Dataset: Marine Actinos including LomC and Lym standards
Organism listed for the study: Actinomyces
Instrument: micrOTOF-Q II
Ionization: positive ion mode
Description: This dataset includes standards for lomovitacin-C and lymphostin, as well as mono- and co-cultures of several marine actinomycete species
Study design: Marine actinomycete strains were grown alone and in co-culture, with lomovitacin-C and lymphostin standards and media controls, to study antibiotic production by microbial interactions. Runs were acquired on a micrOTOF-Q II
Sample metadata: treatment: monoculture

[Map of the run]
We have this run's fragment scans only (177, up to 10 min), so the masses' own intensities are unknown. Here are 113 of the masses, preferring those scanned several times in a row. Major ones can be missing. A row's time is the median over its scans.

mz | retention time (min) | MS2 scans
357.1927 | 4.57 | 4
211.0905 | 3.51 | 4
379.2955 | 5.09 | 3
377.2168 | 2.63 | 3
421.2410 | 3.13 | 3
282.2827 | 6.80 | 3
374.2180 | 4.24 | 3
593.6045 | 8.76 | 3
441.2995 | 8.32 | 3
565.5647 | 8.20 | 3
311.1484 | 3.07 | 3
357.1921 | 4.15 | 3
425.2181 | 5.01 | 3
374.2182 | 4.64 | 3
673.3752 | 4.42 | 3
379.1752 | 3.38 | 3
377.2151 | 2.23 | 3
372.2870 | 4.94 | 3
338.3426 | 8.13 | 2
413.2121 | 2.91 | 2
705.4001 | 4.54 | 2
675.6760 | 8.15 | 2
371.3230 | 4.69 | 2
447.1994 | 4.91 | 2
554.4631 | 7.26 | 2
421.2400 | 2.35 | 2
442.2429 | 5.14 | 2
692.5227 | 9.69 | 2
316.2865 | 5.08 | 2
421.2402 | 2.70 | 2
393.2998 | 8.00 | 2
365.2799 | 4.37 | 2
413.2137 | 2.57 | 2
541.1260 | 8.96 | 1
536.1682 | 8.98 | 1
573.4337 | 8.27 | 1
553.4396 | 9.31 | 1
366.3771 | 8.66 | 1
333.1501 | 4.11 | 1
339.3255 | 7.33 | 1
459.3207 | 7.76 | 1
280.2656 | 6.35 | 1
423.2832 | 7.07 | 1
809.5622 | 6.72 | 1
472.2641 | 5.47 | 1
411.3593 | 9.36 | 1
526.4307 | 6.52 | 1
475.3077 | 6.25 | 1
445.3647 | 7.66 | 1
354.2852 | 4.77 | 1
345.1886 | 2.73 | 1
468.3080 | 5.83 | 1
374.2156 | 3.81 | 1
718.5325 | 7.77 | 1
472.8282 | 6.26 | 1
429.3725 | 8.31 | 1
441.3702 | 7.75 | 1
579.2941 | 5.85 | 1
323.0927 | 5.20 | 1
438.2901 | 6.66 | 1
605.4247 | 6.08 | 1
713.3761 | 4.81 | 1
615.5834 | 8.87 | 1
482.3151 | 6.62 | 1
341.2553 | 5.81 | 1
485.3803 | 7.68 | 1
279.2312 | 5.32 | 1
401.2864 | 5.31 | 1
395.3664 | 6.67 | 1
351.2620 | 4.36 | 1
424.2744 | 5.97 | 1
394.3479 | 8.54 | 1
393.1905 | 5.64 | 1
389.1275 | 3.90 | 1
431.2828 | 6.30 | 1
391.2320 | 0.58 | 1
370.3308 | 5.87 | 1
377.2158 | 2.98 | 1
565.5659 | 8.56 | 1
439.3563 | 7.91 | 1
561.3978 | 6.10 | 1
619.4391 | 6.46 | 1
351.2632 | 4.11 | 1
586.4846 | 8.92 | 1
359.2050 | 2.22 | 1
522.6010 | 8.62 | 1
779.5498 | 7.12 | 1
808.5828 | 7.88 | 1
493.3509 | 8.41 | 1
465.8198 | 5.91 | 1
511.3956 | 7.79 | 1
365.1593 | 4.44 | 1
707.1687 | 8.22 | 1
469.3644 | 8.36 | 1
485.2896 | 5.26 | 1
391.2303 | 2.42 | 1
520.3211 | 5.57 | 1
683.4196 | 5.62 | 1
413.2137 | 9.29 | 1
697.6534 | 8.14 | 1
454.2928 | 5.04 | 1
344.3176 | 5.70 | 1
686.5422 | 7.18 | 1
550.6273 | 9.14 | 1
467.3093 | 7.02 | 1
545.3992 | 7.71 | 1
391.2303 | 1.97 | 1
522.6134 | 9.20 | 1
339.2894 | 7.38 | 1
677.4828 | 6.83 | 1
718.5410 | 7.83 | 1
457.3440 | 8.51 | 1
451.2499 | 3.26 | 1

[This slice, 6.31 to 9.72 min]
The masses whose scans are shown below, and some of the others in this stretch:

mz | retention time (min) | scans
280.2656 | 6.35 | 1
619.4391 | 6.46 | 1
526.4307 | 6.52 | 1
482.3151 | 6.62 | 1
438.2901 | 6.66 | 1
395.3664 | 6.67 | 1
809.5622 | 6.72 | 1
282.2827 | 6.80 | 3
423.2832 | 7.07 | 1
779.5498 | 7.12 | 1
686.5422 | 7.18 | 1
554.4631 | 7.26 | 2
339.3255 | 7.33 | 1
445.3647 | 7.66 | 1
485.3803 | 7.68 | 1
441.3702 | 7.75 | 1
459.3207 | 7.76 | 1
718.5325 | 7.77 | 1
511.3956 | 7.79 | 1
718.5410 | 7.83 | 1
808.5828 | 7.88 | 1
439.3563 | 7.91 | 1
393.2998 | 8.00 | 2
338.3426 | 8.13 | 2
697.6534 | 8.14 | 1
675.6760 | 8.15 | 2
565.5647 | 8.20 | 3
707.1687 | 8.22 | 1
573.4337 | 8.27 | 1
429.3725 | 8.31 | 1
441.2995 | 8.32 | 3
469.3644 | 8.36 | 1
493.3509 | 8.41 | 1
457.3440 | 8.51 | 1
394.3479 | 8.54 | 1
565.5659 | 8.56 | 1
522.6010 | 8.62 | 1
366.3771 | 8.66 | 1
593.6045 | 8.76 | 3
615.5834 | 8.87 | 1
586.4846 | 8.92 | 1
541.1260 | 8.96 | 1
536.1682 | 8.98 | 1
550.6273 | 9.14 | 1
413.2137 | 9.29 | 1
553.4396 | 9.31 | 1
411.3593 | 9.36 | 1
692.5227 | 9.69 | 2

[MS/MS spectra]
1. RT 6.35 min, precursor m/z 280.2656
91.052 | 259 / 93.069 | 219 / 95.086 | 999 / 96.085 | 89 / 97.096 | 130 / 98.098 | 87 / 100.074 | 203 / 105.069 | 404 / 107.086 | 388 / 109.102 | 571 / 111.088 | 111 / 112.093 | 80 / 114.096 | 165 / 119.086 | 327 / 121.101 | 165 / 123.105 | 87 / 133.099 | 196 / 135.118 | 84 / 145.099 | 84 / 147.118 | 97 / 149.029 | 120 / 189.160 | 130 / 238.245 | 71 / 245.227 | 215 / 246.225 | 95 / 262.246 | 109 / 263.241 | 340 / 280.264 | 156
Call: Ion formula C18H34NO+; adduct and structure open. (p = 0.99).
Peaks:
- 280.264 C18H34NO+ precursor
- 245.227 C18H29+ loss of H2O + NH3
- 147.118 C11H15+
- 135.118 C10H15+ loss of C8H19NO
- 121.101 C9H13+ loss of C9H21NO
- 119.086 C9H11+
- 109.102 C8H13+ loss of C10H21NO
- 107.086 C8H11+ loss of C10H23NO
- 105.069 C8H9+
- 98.098 C6H12N+ loss of C12H22O
- 95.086 C7H11+ loss of C11H23NO
- 93.069 C7H9+ loss of C11H25NO

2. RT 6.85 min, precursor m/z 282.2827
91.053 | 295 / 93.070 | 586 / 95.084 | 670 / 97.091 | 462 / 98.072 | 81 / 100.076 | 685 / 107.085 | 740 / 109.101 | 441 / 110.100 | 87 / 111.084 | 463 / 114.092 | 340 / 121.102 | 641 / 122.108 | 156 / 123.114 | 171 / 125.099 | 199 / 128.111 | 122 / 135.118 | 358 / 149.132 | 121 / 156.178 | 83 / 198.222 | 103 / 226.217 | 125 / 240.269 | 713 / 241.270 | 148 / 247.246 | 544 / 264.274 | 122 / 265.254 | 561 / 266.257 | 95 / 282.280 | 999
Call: Tentative composition C18H36NO+. This scan alone may not settle the call. (p = 0.78).
Peaks:
- 282.280 C18H36NO+ precursor
- 265.254 C18H33O+ loss of NH3
- 240.269 C16H34N+ loss of C2H2O
- 226.217 C14H28NO+ loss of C4H8
- 198.222 C13H28N+ loss of C5H8O
- 149.132 C11H17+
- 135.118 C10H15+
- 121.102 C9H13+
- 114.092 C6H12NO+ loss of C12H24
- 109.101 C8H13+ loss of C10H23NO
- 107.085 C8H11+
- 100.076 C5H10NO+ loss of C13H26
- 95.084 C7H11+ loss of C11H25NO
- 93.070 C7H9+
- 91.053 C7H7+

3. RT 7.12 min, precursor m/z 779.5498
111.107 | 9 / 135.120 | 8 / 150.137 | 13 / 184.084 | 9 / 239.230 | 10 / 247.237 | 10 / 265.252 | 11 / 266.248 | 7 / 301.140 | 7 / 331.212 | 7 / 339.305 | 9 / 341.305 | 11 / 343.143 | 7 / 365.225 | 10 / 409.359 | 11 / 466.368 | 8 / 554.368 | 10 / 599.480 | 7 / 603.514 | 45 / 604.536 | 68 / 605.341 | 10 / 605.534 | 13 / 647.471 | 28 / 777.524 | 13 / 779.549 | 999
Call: Precursor loses C6H8O6 to 603.514, C6H12O6 to 599.480.

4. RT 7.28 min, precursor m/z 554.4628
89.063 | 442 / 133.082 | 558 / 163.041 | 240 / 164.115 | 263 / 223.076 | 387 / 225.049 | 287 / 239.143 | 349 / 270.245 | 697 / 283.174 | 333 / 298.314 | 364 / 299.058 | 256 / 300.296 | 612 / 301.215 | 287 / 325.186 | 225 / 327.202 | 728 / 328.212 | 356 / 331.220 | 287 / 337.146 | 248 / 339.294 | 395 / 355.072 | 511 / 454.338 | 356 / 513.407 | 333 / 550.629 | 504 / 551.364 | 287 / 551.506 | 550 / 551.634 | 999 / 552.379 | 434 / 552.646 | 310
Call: Likely siloxane background ion. This scan alone may not settle the call. (p = 0.93)

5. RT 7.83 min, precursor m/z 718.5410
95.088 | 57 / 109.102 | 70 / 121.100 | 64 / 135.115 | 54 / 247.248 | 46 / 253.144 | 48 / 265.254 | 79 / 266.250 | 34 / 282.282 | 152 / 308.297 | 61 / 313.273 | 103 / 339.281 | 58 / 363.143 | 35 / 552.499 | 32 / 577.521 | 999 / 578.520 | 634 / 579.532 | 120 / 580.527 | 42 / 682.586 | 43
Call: [M+H]+ of PE 34:1, C39H76NO8P (rule-based lipid annotation).
Peaks:
- 577.521 C37H69O4+ loss of C2H8NO4P
- 313.273 C19H37O3+
- 308.297 C20H38NO+
- 282.282 C18H36NO+
- 265.254 C18H33O+
- 253.144 C14H21O4+
- 135.115 C10H15+
- 121.100 C9H13+
- 109.102 C8H13+

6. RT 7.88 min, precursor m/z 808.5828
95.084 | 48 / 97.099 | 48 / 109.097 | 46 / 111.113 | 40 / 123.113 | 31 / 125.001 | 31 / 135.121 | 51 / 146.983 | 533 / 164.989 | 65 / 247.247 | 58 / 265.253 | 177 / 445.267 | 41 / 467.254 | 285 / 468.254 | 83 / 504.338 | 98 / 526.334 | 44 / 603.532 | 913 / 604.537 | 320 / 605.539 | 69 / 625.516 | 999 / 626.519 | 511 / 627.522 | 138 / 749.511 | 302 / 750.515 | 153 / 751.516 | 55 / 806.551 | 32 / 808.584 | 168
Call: Ion formula C44H84NNaO8P+; adduct and structure open. (p = 0.95). Class: Glycerophospholipids.
Peaks:
- 808.584 C44H84NNaO8P+ precursor
- 749.511 C41H75NaO8P+ loss of C3H9N
- 504.338 C24H52NNaO6P+
- 467.254 C23H41NaO6P+

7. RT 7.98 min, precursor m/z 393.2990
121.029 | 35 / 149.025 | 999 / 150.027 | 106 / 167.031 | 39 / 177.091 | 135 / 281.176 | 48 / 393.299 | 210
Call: C22H42NaO4+; most likely C22H42O4 as [M+Na]+. No structure assigned. Much of the strong signal is not assigned to this ion.

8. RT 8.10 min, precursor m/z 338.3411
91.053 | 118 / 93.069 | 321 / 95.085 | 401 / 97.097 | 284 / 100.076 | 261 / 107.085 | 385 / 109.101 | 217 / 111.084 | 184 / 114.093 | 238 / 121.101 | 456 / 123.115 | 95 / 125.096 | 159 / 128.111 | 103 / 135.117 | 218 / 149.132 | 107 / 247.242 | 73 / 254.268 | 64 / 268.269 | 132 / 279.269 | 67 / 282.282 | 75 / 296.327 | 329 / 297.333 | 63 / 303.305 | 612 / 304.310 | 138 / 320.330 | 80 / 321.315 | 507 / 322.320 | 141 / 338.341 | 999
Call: Likely the lipid FA 22:1 amide (C22H43NO, [M+H]+). (p = 0.76).
Peaks:
- 338.341 C22H44NO+ precursor
- 321.315 C22H41O+ loss of NH3
- 320.330 C22H42N+ loss of H2O
- 303.305 C22H39+ loss of H2O + NH3
- 282.282 C18H36NO+ loss of C4H8
- 279.269 C19H35O+ loss of C3H9N
- 149.132 C11H17+
- 135.117 C10H15+
- 125.096 C8H13O+
- 121.101 C9H13+
- 114.093 C6H12NO+
- 109.101 C8H13+
- 107.085 C8H11+
- 100.076 C5H10NO+
- 95.085 C7H11+
- 93.069 C7H9+
- 91.053 C7H7+

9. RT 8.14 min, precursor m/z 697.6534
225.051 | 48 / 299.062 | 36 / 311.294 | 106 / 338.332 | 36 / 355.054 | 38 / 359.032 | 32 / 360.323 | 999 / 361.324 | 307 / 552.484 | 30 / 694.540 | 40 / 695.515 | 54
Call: Ion formula C44H86N2NaO2+; adduct and structure open. Another ion of the same compound would help confirm this. (p = 0.91).
Peaks:
- 311.294 C20H39O2+

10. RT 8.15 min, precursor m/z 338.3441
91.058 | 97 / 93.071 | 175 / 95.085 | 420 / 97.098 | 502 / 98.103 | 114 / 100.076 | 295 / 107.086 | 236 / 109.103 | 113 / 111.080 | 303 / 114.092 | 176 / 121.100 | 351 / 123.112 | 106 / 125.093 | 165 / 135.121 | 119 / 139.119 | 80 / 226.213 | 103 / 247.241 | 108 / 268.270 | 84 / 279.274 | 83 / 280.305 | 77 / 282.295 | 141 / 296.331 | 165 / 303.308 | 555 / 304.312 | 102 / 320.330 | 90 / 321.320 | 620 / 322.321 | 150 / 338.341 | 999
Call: Ion formula C22H44NO+; adduct and structure open. (p = 0.92).
Peaks:
- 338.341 C22H44NO+ precursor
- 320.330 C22H42N+ loss of H2O
- 303.308 C22H39+ loss of H2O + NH3
- 296.331 C20H42N+ loss of C2H2O
- 121.100 C9H13+
- 114.092 C6H12NO+
- 111.080 C7H11O+
- 109.103 C8H13+
- 107.086 C8H11+
- 100.076 C5H10NO+
- 95.085 C7H11+
- 93.071 C7H9+

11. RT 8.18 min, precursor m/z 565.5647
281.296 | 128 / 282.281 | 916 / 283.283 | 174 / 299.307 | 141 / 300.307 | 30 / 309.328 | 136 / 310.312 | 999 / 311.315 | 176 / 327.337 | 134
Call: [M+H]+ of C36H72N2O2; probably N-[2-(hexadecanoylamino)ethyl]octadecanamide, CCCCCCCCCCCCCCCCCC(=O)NCCNC(=O)CCCCCCCCCCCCCCC or a near isomer. (p = 0.73). Class: Fatty Acyls.
Peaks:
- 327.337 C20H43N2O+
- 310.312 C20H40NO+
- 309.328 C20H41N2+
- 299.307 C18H39N2O+
- 282.281 C18H36NO+
- 281.296 C18H37N2+

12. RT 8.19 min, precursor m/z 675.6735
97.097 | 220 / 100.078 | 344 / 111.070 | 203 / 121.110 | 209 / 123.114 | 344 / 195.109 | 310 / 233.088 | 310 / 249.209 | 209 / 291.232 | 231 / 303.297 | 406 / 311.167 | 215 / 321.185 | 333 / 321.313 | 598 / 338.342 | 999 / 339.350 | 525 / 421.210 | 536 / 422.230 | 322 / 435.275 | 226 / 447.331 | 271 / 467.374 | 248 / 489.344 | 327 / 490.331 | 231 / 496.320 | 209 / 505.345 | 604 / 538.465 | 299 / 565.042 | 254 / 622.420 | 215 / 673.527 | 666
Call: Comes out with scan 8, and together they fit one molecule, C22H43NO, as [M+H]+ there and [2M+H]+ here. That would make the ion C44H87N2O2+.

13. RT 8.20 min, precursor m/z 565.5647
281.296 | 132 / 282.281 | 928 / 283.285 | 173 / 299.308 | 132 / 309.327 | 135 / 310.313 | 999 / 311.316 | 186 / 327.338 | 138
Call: [M+H]+ of C36H72N2O2; probably N-[2-(hexadecanoylamino)ethyl]octadecanamide, CCCCCCCCCCCCCCCCCC(=O)NCCNC(=O)CCCCCCCCCCCCCCC or a near isomer. (p = 0.73). Class: Fatty Acyls.
Peaks:
- 327.338 C20H43N2O+
- 310.313 C20H40NO+
- 309.327 C20H41N2+
- 299.308 C18H39N2O+
- 282.281 C18H36NO+
- 281.296 C18H37N2+

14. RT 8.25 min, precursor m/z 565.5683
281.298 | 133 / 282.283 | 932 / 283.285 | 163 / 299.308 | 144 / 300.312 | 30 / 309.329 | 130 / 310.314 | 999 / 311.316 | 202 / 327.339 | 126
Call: [M+H]+ of C36H72N2O2; probably N-[2-(hexadecanoylamino)ethyl]octadecanamide, CCCCCCCCCCCCCCCCCC(=O)NCCNC(=O)CCCCCCCCCCCCCCC or a near isomer. (p = 0.73). Class: Fatty Acyls.
Peaks:
- 327.339 C20H43N2O+
- 310.314 C20H40NO+
- 309.329 C20H41N2+
- 299.308 C18H39N2O+
- 282.283 C18H36NO+
- 281.298 C18H37N2+

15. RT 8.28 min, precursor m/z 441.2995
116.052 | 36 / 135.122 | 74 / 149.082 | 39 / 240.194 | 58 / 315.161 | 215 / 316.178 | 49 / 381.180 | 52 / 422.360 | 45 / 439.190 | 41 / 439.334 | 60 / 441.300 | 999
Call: Tentative composition C26H42NaO4+.

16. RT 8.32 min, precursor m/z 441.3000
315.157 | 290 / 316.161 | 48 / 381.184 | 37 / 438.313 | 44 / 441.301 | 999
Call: Tentative composition C26H42NaO4+. (p = 0.55). Class: Benzene and substituted derivatives.
Ranked candidates for C26H42O4 [M+Na]+:
- 38% Diisononyl phthalate, CC(C)CCCCCCOC(=O)c1ccccc1C(=O)OCCCCCCC(C)C
- 62% something else
Peaks:
- 441.301 C26H42NaO4+ precursor
- 315.157 C17H24NaO4+ loss of C9H18

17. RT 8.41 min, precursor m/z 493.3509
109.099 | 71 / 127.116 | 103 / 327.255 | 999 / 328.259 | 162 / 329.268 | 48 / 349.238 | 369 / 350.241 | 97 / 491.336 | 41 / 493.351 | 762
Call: Tentative composition C27H50NaO6+.
Peaks:
- 493.351 C27H50NaO6+ precursor
- 349.238 C19H34NaO4+ loss of C8H16O2
- 329.268 C19H37O4+ loss of C8H13NaO2
- 327.255 C19H35O4+ loss of C8H15NaO2

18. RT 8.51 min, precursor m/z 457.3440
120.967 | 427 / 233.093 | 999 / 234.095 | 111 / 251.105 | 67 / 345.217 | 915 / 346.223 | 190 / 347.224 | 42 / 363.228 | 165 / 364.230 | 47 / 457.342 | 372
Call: C24H51O4P, seen as [M+Na]+. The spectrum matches Tris(2-ethylhexyl)phosphate, CCCCC(CC)COP(=O)(OCC(CC)CCCC)OCC(CC)CCCC (MSI level 2).
Peaks:
- 457.342 C24H51NaO4P+ precursor
- 345.217 C16H35NaO4P+ loss of C8H16

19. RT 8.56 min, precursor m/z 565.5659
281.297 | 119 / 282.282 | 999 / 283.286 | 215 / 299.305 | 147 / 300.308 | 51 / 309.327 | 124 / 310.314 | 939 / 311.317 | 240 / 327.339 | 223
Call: [M+H]+ of C36H72N2O2; probably N-[2-(hexadecanoylamino)ethyl]octadecanamide, CCCCCCCCCCCCCCCCCC(=O)NCCNC(=O)CCCCCCCCCCCCCCC or a near isomer. (p = 0.73). Class: Fatty Acyls.
Peaks:
- 327.339 C20H43N2O+
- 310.314 C20H40NO+
- 309.327 C20H41N2+
- 299.305 C18H39N2O+
- 282.282 C18H36NO+
- 281.297 C18H37N2+

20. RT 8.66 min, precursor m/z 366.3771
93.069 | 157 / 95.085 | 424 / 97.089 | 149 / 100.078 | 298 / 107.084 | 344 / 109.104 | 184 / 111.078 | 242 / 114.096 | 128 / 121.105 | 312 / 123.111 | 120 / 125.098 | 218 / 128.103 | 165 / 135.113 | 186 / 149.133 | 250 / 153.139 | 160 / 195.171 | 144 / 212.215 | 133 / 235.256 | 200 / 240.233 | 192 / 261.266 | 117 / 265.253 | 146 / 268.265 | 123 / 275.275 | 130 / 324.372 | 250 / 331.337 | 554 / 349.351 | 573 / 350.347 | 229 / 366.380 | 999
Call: Precursor loses NH3 to 349.351, H2O + NH3 to 331.337. Small ions: 153.139 C9H17N2+. Formula candidates: C24H48NO+ 0.41.

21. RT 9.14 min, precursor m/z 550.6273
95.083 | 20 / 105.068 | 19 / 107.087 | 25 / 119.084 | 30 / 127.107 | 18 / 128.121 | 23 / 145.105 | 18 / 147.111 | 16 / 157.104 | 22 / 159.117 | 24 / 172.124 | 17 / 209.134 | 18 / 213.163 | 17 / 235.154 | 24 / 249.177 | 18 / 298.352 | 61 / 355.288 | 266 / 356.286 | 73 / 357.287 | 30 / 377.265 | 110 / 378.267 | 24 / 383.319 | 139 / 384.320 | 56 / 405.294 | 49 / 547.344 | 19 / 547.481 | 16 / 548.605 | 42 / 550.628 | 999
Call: Small ions: 147.111 C6H15N2O2+, 107.087 C8H11+.

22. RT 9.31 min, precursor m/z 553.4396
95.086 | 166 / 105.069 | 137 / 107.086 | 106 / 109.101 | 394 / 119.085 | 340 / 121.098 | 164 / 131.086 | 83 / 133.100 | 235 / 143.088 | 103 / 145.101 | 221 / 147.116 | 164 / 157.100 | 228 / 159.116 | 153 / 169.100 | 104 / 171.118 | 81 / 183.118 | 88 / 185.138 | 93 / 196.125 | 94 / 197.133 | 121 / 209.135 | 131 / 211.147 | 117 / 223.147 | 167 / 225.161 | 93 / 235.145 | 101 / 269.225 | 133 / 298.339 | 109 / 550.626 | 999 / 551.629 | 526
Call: Ion formula C40H57O+; adduct and structure open. (p = 0.96). Class: Prenol lipids.
Peaks:
- 269.225 C20H29+
- 223.147 C17H19+
- 211.147 C16H19+
- 209.135 C16H17+
- 197.133 C15H17+
- 183.118 C14H15+
- 171.118 C13H15+
- 169.100 C13H13+
- 159.116 C12H15+
- 157.100 C12H13+
- 147.116 C11H15+
- 145.101 C11H13+
- 133.100 C10H13+
- 131.086 C10H11+
- 119.085 C9H11+
- 109.101 C8H13+
- 107.086 C8H11+
- 105.069 C8H9+
- 95.086 C7H11+

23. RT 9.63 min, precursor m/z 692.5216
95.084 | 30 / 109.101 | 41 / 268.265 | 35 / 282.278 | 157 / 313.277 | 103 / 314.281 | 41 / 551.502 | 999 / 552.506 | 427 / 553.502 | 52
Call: A weak lead: PE 32:0, C37H74NO8P, [M+H]+. (p = 0.61).
Peaks:
- 551.502 C35H67O4+ loss of C2H8NO4P
- 282.278 C18H36NO+
- 109.101 C8H13+

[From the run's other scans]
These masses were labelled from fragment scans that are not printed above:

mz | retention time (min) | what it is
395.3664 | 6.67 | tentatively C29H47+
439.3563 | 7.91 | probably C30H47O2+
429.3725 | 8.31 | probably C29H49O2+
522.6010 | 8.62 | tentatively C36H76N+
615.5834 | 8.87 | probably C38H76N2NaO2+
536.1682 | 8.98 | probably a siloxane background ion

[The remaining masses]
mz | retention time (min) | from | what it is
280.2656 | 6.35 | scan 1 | C18H34NO+
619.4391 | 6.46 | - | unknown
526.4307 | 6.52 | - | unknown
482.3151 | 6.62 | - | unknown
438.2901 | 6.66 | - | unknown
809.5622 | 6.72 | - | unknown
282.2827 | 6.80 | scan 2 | tentatively C18H36NO+
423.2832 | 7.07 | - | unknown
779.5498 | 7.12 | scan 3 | unknown
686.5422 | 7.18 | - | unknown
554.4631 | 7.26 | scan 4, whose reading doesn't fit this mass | unknown
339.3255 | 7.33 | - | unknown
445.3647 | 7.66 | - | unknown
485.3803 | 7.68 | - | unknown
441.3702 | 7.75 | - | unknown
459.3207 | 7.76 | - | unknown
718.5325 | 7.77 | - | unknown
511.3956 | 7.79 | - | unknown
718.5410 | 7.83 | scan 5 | PE 34:1, C39H76NO8P [M+H]+
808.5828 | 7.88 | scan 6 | C44H84NNaO8P+
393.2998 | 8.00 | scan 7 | probably C22H42O4 [M+Na]+ (the spectrum may be mixed)
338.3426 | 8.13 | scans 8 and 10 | likely FA 22:1 amide, C22H43NO [M+H]+, usually a lab contaminant
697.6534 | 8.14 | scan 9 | probably C44H86N2NaO2+
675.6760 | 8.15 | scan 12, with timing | probably [2M+H]+ of the molecule that gives 338.3426 (likely FA 22:1 amide), usually a lab contaminant
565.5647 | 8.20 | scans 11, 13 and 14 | likely N-[2-(hexadecanoylamino)ethyl]octadecanamide or an isomer, C36H72N2O2 [M+H]+, usually a lab contaminant
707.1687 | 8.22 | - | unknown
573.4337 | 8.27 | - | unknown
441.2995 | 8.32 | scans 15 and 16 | tentatively C26H42NaO4+
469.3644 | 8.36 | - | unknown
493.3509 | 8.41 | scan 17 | tentatively C27H50NaO6+
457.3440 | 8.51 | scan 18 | putatively Tris(2-ethylhexyl)phosphate, C24H51O4P [M+Na]+, usually a lab contaminant
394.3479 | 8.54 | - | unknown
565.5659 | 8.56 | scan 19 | likely N-[2-(hexadecanoylamino)ethyl]octadecanamide or an isomer, C36H72N2O2 [M+H]+, usually a lab contaminant
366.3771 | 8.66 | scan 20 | unknown
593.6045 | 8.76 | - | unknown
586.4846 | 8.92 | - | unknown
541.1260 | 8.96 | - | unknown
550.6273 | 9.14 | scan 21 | unknown
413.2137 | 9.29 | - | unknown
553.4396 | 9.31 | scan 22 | C40H57O+
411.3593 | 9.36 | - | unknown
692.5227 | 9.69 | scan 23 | tentatively PE 32:0, C37H74NO8P [M+H]+

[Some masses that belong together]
- At 8.13 min, 2 masses probably come from one molecule, likely FA 22:1 amide (C22H43NO), usually a lab contaminant: 338.3426 [M+H]+ and 675.6760 [2M+H]+.